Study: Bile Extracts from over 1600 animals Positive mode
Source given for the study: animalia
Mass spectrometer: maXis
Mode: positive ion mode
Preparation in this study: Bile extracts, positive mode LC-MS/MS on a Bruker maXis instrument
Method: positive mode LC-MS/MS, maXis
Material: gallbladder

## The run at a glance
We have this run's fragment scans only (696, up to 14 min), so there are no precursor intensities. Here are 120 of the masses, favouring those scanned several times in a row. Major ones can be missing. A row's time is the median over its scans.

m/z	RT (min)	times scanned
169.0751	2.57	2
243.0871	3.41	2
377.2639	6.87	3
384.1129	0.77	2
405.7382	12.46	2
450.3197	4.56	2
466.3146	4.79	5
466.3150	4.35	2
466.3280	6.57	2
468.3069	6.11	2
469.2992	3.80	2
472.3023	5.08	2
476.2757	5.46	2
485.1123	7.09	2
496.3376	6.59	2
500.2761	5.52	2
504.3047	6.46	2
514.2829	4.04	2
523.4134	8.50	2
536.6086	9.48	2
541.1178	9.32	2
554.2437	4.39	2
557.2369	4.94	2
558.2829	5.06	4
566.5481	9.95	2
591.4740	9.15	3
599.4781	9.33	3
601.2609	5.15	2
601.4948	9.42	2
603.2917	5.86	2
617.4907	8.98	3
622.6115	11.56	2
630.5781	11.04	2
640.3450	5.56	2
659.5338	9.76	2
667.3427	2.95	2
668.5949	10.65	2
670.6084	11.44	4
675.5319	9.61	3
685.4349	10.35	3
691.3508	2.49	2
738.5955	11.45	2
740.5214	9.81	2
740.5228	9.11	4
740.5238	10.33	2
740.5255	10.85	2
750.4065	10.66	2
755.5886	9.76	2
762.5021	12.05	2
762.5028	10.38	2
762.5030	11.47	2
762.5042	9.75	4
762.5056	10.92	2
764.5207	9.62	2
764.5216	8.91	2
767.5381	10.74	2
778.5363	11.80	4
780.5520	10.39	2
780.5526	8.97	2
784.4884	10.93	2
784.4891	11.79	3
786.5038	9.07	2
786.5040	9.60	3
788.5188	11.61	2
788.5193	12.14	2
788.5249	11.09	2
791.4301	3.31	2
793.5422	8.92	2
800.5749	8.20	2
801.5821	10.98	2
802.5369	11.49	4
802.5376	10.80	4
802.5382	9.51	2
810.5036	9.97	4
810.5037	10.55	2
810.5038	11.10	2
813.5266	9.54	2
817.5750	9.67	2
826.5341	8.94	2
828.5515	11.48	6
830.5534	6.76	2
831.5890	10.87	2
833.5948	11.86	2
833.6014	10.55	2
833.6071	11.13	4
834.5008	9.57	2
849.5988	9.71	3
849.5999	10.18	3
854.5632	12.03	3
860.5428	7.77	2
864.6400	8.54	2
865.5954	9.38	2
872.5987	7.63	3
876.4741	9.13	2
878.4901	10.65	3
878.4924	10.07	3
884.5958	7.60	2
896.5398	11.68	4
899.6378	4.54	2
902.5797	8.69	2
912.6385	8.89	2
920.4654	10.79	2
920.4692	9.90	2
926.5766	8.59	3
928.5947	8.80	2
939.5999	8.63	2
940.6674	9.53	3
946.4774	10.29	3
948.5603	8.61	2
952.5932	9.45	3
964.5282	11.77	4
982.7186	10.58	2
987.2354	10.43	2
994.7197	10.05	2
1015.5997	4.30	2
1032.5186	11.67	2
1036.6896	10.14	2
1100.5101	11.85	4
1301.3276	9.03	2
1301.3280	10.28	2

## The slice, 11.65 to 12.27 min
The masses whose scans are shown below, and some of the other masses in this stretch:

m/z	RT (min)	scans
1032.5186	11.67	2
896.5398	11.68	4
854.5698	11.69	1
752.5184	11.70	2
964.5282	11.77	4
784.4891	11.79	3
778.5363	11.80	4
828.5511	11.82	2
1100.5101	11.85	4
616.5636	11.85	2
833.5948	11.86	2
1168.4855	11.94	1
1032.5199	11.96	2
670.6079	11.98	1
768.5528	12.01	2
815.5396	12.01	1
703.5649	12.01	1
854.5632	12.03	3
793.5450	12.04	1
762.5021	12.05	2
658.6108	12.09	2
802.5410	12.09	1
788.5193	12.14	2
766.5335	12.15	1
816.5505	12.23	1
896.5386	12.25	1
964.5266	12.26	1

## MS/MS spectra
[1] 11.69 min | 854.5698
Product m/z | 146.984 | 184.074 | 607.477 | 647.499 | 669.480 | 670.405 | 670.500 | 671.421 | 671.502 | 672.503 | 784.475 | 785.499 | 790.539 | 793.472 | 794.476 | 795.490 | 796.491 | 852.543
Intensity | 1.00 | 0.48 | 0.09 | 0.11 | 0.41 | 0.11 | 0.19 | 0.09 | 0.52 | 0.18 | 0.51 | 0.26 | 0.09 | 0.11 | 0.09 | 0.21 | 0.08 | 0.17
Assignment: Tentative composition C48H82NNaO8P+. This scan alone may not settle the call. Estimated probability 0.72.
Peak assignments: m/z 146.984 C4H4O4P+; m/z 785.499 C44H75NaO8P+ (C4H7N lost); m/z 795.490 C45H73NaO8P+ (C3H9N lost)

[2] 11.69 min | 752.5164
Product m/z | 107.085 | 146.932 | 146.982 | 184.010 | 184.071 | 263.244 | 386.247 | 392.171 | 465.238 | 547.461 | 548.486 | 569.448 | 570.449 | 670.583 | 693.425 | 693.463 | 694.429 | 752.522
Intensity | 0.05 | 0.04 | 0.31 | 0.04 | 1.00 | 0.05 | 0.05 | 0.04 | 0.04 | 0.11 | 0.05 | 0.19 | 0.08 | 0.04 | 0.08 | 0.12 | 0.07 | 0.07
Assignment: The ion is C40H76NNaO8P+. This scan alone may not settle the call. Estimated probability 0.96.
Peak assignments: m/z 107.085 C8H11+; m/z 146.982 C2H5NaO4P+; m/z 465.238 C23H39NaO6P+; m/z 752.522 precursor

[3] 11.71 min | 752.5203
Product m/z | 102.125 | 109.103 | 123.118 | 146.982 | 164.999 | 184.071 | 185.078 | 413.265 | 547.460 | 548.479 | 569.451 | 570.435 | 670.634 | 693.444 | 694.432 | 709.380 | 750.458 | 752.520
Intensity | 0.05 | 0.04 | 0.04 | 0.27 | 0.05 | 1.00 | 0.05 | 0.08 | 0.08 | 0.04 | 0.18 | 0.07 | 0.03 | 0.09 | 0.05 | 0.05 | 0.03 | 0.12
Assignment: The ion is C40H76NNaO8P+. Estimated probability 0.98. Class: Glycerophospholipids.
Peak assignments: m/z 693.444 C37H67NaO8P+ (C3H9N lost); m/z 752.520 precursor

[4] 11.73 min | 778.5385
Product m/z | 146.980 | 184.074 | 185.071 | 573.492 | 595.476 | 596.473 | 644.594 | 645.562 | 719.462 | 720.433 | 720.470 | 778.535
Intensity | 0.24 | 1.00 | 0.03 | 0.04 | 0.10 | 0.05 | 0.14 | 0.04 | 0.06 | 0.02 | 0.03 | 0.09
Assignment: Lipid PC 36:6 (C44H76NO8P, [M+H]+); chains and positions are not fixed. Estimated probability 0.97.
Peak assignments: m/z 595.476 C39H63O4+; m/z 596.473 C35H67NO4P+; m/z 719.462 C41H68O8P+ (C3H9N lost); m/z 778.535 precursor

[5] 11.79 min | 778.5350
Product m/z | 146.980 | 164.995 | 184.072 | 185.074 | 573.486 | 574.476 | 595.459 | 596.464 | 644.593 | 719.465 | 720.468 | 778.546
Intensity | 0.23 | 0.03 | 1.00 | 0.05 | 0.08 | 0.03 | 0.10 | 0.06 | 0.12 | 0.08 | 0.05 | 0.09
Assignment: Lipid PC 36:6 (C44H76NO8P, [M+H]+); chains and positions are not fixed. Estimated probability 0.97.
Peak assignments: m/z 573.486 C37H65O4+; m/z 719.465 C41H68O8P+ (C3H9N lost)

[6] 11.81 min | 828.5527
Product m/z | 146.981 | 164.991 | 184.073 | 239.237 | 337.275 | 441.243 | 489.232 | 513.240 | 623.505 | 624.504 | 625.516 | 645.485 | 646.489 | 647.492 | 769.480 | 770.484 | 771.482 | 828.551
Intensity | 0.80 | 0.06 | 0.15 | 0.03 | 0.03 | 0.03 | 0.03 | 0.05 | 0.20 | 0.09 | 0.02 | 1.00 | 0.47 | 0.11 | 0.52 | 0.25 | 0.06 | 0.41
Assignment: The ion is C46H80NNaO8P+. Estimated probability 0.98. Class: Glycerophospholipids.
Peak assignments: m/z 146.981 C2H5NaO4P+; m/z 164.991 C2H7NaO5P+; m/z 769.480 C43H71NaO8P+ (C3H9N lost); m/z 828.551 precursor

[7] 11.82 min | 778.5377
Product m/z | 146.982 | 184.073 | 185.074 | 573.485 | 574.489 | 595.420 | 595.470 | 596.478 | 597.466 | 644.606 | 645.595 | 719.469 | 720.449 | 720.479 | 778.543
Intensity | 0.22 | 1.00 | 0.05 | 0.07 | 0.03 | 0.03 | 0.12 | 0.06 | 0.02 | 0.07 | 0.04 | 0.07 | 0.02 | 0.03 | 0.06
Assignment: Lipid PC 36:6 (C44H76NO8P, [M+H]+); chains and positions are not fixed. Estimated probability 0.97.
Peak assignments: m/z 146.982 C4H4O4P+; m/z 573.485 C37H65O4+; m/z 719.469 C41H68O8P+ (C3H9N lost); m/z 778.543 precursor

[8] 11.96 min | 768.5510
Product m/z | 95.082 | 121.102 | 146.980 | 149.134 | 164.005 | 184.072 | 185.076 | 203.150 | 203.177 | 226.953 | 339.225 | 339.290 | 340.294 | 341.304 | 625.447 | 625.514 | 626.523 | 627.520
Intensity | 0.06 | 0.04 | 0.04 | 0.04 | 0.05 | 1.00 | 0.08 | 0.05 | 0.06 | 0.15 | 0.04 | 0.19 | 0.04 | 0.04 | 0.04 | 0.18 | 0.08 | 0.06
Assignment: The ion is C43H79NO8P+. Estimated probability 0.92. Class: Glycerophospholipids.
Peak assignments: m/z 203.177 C15H23+; m/z 339.290 C21H39O3+; m/z 626.523 C37H73NO4P+

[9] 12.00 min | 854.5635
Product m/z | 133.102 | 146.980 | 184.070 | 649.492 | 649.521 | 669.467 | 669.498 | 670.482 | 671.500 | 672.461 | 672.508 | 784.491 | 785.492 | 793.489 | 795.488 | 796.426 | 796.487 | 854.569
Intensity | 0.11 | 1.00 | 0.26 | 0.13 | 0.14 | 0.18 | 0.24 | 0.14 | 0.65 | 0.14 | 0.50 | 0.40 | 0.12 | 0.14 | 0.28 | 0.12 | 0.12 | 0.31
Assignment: Tentatively the lipid PC 40:7 (C48H82NO8P, [M+Na]+). Estimated probability 0.66.
Peak assignments: m/z 133.102 C10H13+; m/z 146.980 C2H5NaO4P+; m/z 784.491 C43H72NNaO8P+ (C5H10 lost); m/z 795.488 C45H73NaO8P+ (C3H9N lost); m/z 796.487 C44H72NNaO8P+ (C4H10 lost); m/z 854.569 precursor

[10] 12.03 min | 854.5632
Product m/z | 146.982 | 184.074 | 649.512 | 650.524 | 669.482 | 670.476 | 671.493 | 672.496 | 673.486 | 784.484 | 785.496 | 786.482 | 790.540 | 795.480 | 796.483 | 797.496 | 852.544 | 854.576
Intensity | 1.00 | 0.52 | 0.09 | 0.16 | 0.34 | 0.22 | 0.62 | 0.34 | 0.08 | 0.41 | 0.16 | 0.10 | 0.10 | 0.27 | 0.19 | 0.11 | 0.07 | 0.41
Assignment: Ion C48H82NNaO8P+, likely [M+Na]+ of C48H82NO8P; structure open. This scan alone may not settle the call. Estimated probability 0.90.
Peak assignments: m/z 146.982 C2H5NaO4P+; m/z 784.484 C43H72NNaO8P+ (C5H10 lost); m/z 796.483 C44H72NNaO8P+ (C4H10 lost)

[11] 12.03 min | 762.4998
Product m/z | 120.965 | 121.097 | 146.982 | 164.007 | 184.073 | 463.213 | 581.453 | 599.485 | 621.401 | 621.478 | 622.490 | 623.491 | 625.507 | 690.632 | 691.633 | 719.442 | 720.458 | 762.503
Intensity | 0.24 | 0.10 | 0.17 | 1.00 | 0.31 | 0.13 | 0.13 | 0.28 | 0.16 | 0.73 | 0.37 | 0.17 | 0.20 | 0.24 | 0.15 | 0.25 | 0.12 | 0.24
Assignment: Tentative composition C41H74NNaO8P+. Estimated probability 0.61.
Peak assignments: m/z 164.007 C2H8NNaO4P+; m/z 621.401 C39H58O4P+; m/z 720.458 C38H68NNaO8P+ (C3H6 lost); m/z 762.503 precursor

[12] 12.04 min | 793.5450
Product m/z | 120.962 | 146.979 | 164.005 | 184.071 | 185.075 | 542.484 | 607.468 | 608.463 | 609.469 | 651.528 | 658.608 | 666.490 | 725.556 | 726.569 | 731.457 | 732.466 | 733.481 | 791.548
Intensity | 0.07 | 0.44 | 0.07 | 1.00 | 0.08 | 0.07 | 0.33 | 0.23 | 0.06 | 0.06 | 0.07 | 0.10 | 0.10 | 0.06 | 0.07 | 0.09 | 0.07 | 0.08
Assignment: Tentatively the lipid PC 36:7 (C44H74NO8P, [M+NH4]+). Estimated probability 0.59.

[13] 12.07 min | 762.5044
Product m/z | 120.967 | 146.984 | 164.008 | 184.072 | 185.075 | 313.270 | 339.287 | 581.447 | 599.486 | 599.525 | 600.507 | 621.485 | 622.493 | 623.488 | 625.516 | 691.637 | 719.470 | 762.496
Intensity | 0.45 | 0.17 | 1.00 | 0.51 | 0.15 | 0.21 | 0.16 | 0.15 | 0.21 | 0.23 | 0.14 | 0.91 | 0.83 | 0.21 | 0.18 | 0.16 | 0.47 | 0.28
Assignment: Tentative composition C43H73NO8P+. Estimated probability 0.76.
Peak assignments: m/z 120.967 C2H2O4P+; m/z 146.984 C4H4O4P+; m/z 313.270 C19H37O3+; m/z 339.287 C21H39O3+; m/z 621.485 C41H65O4+; m/z 622.493 C37H69NO4P+; m/z 625.516 C41H69O4+; m/z 719.470 C41H68O8P+ (C2H5N lost); m/z 762.496 precursor

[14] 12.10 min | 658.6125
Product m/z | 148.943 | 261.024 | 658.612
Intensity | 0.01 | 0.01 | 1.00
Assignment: Tentative composition C43H80NO3+. This scan alone may not settle the call.

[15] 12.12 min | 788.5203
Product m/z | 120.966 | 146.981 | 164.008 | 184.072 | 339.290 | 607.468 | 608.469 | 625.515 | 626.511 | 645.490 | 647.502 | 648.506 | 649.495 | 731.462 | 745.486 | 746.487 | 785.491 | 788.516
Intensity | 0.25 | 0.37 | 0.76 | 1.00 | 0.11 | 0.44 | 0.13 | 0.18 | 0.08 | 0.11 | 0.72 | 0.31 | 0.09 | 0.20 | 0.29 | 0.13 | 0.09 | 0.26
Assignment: Tentative composition C45H75NO8P+. Estimated probability 0.67.
Peak assignments: m/z 339.290 C21H39O3+; m/z 647.502 C43H67O4+; m/z 731.462 C42H68O8P+ (C3H7N lost); m/z 745.486 C43H70O8P+ (C2H5N lost); m/z 788.516 precursor

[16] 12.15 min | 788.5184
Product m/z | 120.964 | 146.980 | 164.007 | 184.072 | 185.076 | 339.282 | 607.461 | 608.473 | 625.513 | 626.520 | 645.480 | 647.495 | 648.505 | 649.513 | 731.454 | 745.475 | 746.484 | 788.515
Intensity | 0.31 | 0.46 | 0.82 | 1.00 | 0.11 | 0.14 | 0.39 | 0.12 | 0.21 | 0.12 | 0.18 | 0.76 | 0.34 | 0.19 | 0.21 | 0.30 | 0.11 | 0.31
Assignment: Tentative composition C43H76NNaO8P+. Estimated probability 0.59.
Peak assignments: m/z 146.980 C2H5NaO4P+; m/z 164.007 C2H8NNaO4P+; m/z 731.454 C40H69NaO8P+ (C3H7N lost); m/z 745.475 C41H71NaO8P+ (C2H5N lost); m/z 788.515 precursor

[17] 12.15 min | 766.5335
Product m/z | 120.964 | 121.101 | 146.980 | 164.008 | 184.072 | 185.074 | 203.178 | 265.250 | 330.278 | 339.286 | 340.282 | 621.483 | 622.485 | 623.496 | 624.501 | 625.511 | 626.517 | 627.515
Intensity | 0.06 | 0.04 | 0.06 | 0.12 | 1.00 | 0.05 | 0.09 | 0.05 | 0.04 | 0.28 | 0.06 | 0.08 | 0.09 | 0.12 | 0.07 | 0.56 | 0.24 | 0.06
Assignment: The ion is C43H77NO8P+. This scan alone may not settle the call. Estimated probability 0.96.
Peak assignments: m/z 203.178 C15H23+; m/z 265.250 C18H33O+; m/z 330.278 C22H36NO+; m/z 339.286 C21H39O3+; m/z 340.282 C20H38NO3+

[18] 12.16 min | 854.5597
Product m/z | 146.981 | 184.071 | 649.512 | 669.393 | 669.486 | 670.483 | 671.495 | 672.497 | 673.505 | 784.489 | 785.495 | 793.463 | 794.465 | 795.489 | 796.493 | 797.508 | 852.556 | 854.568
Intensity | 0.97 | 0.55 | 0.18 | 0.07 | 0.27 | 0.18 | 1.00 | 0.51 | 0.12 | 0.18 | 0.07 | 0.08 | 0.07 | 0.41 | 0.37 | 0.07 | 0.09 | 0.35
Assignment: Ion C48H82NNaO8P+, likely [M+Na]+ of C48H82NO8P; structure open. Estimated probability 0.93. Class: Glycerophospholipids.
Peak assignments: m/z 146.981 C2H5NaO4P+; m/z 669.393 C37H59NaO7P+; m/z 784.489 C43H72NNaO8P+ (C5H10 lost); m/z 795.489 C45H73NaO8P+ (C3H9N lost); m/z 796.493 C44H72NNaO8P+ (C4H10 lost); m/z 797.508 C45H75NaO8P+ (C3H7N lost); m/z 854.568 precursor

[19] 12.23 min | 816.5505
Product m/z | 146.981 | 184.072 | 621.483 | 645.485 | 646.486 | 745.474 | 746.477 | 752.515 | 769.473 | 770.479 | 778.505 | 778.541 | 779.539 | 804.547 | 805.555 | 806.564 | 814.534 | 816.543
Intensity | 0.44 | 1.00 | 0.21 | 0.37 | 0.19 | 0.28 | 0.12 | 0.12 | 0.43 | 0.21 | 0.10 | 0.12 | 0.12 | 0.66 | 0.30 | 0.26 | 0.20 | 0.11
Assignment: Tentative composition C47H79NO8P+. Estimated probability 0.65.
Peak assignments: m/z 745.474 C43H70O8P+ (C4H9N lost); m/z 778.541 C44H77NO8P+ (C3H2 lost); m/z 816.543 precursor

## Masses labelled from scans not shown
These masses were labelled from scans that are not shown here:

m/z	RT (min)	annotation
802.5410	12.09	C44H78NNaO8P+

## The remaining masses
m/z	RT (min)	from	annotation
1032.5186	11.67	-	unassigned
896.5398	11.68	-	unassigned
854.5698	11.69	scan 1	tentatively C48H82NNaO8P+
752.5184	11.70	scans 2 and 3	probably C40H76NNaO8P+
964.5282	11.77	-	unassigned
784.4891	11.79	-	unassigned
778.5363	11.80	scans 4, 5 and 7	PC 36:6, C44H76NO8P [M+H]+
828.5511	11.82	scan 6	C46H80NNaO8P+
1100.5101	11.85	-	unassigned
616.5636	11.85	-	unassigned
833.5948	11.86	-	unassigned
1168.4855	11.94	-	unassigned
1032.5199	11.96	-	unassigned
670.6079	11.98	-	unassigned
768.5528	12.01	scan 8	C43H79NO8P+
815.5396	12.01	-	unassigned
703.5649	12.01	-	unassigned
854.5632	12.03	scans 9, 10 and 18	tentatively PC 40:7, C48H82NO8P [M+Na]+
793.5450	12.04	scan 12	tentatively PC 36:7, C44H74NO8P [M+NH4]+
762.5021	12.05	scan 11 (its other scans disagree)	tentatively C41H74NNaO8P+
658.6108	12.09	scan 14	tentatively C43H80NO3+
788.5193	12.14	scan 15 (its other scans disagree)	tentatively C45H75NO8P+
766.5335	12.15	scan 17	probably C43H77NO8P+
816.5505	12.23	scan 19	tentatively C47H79NO8P+
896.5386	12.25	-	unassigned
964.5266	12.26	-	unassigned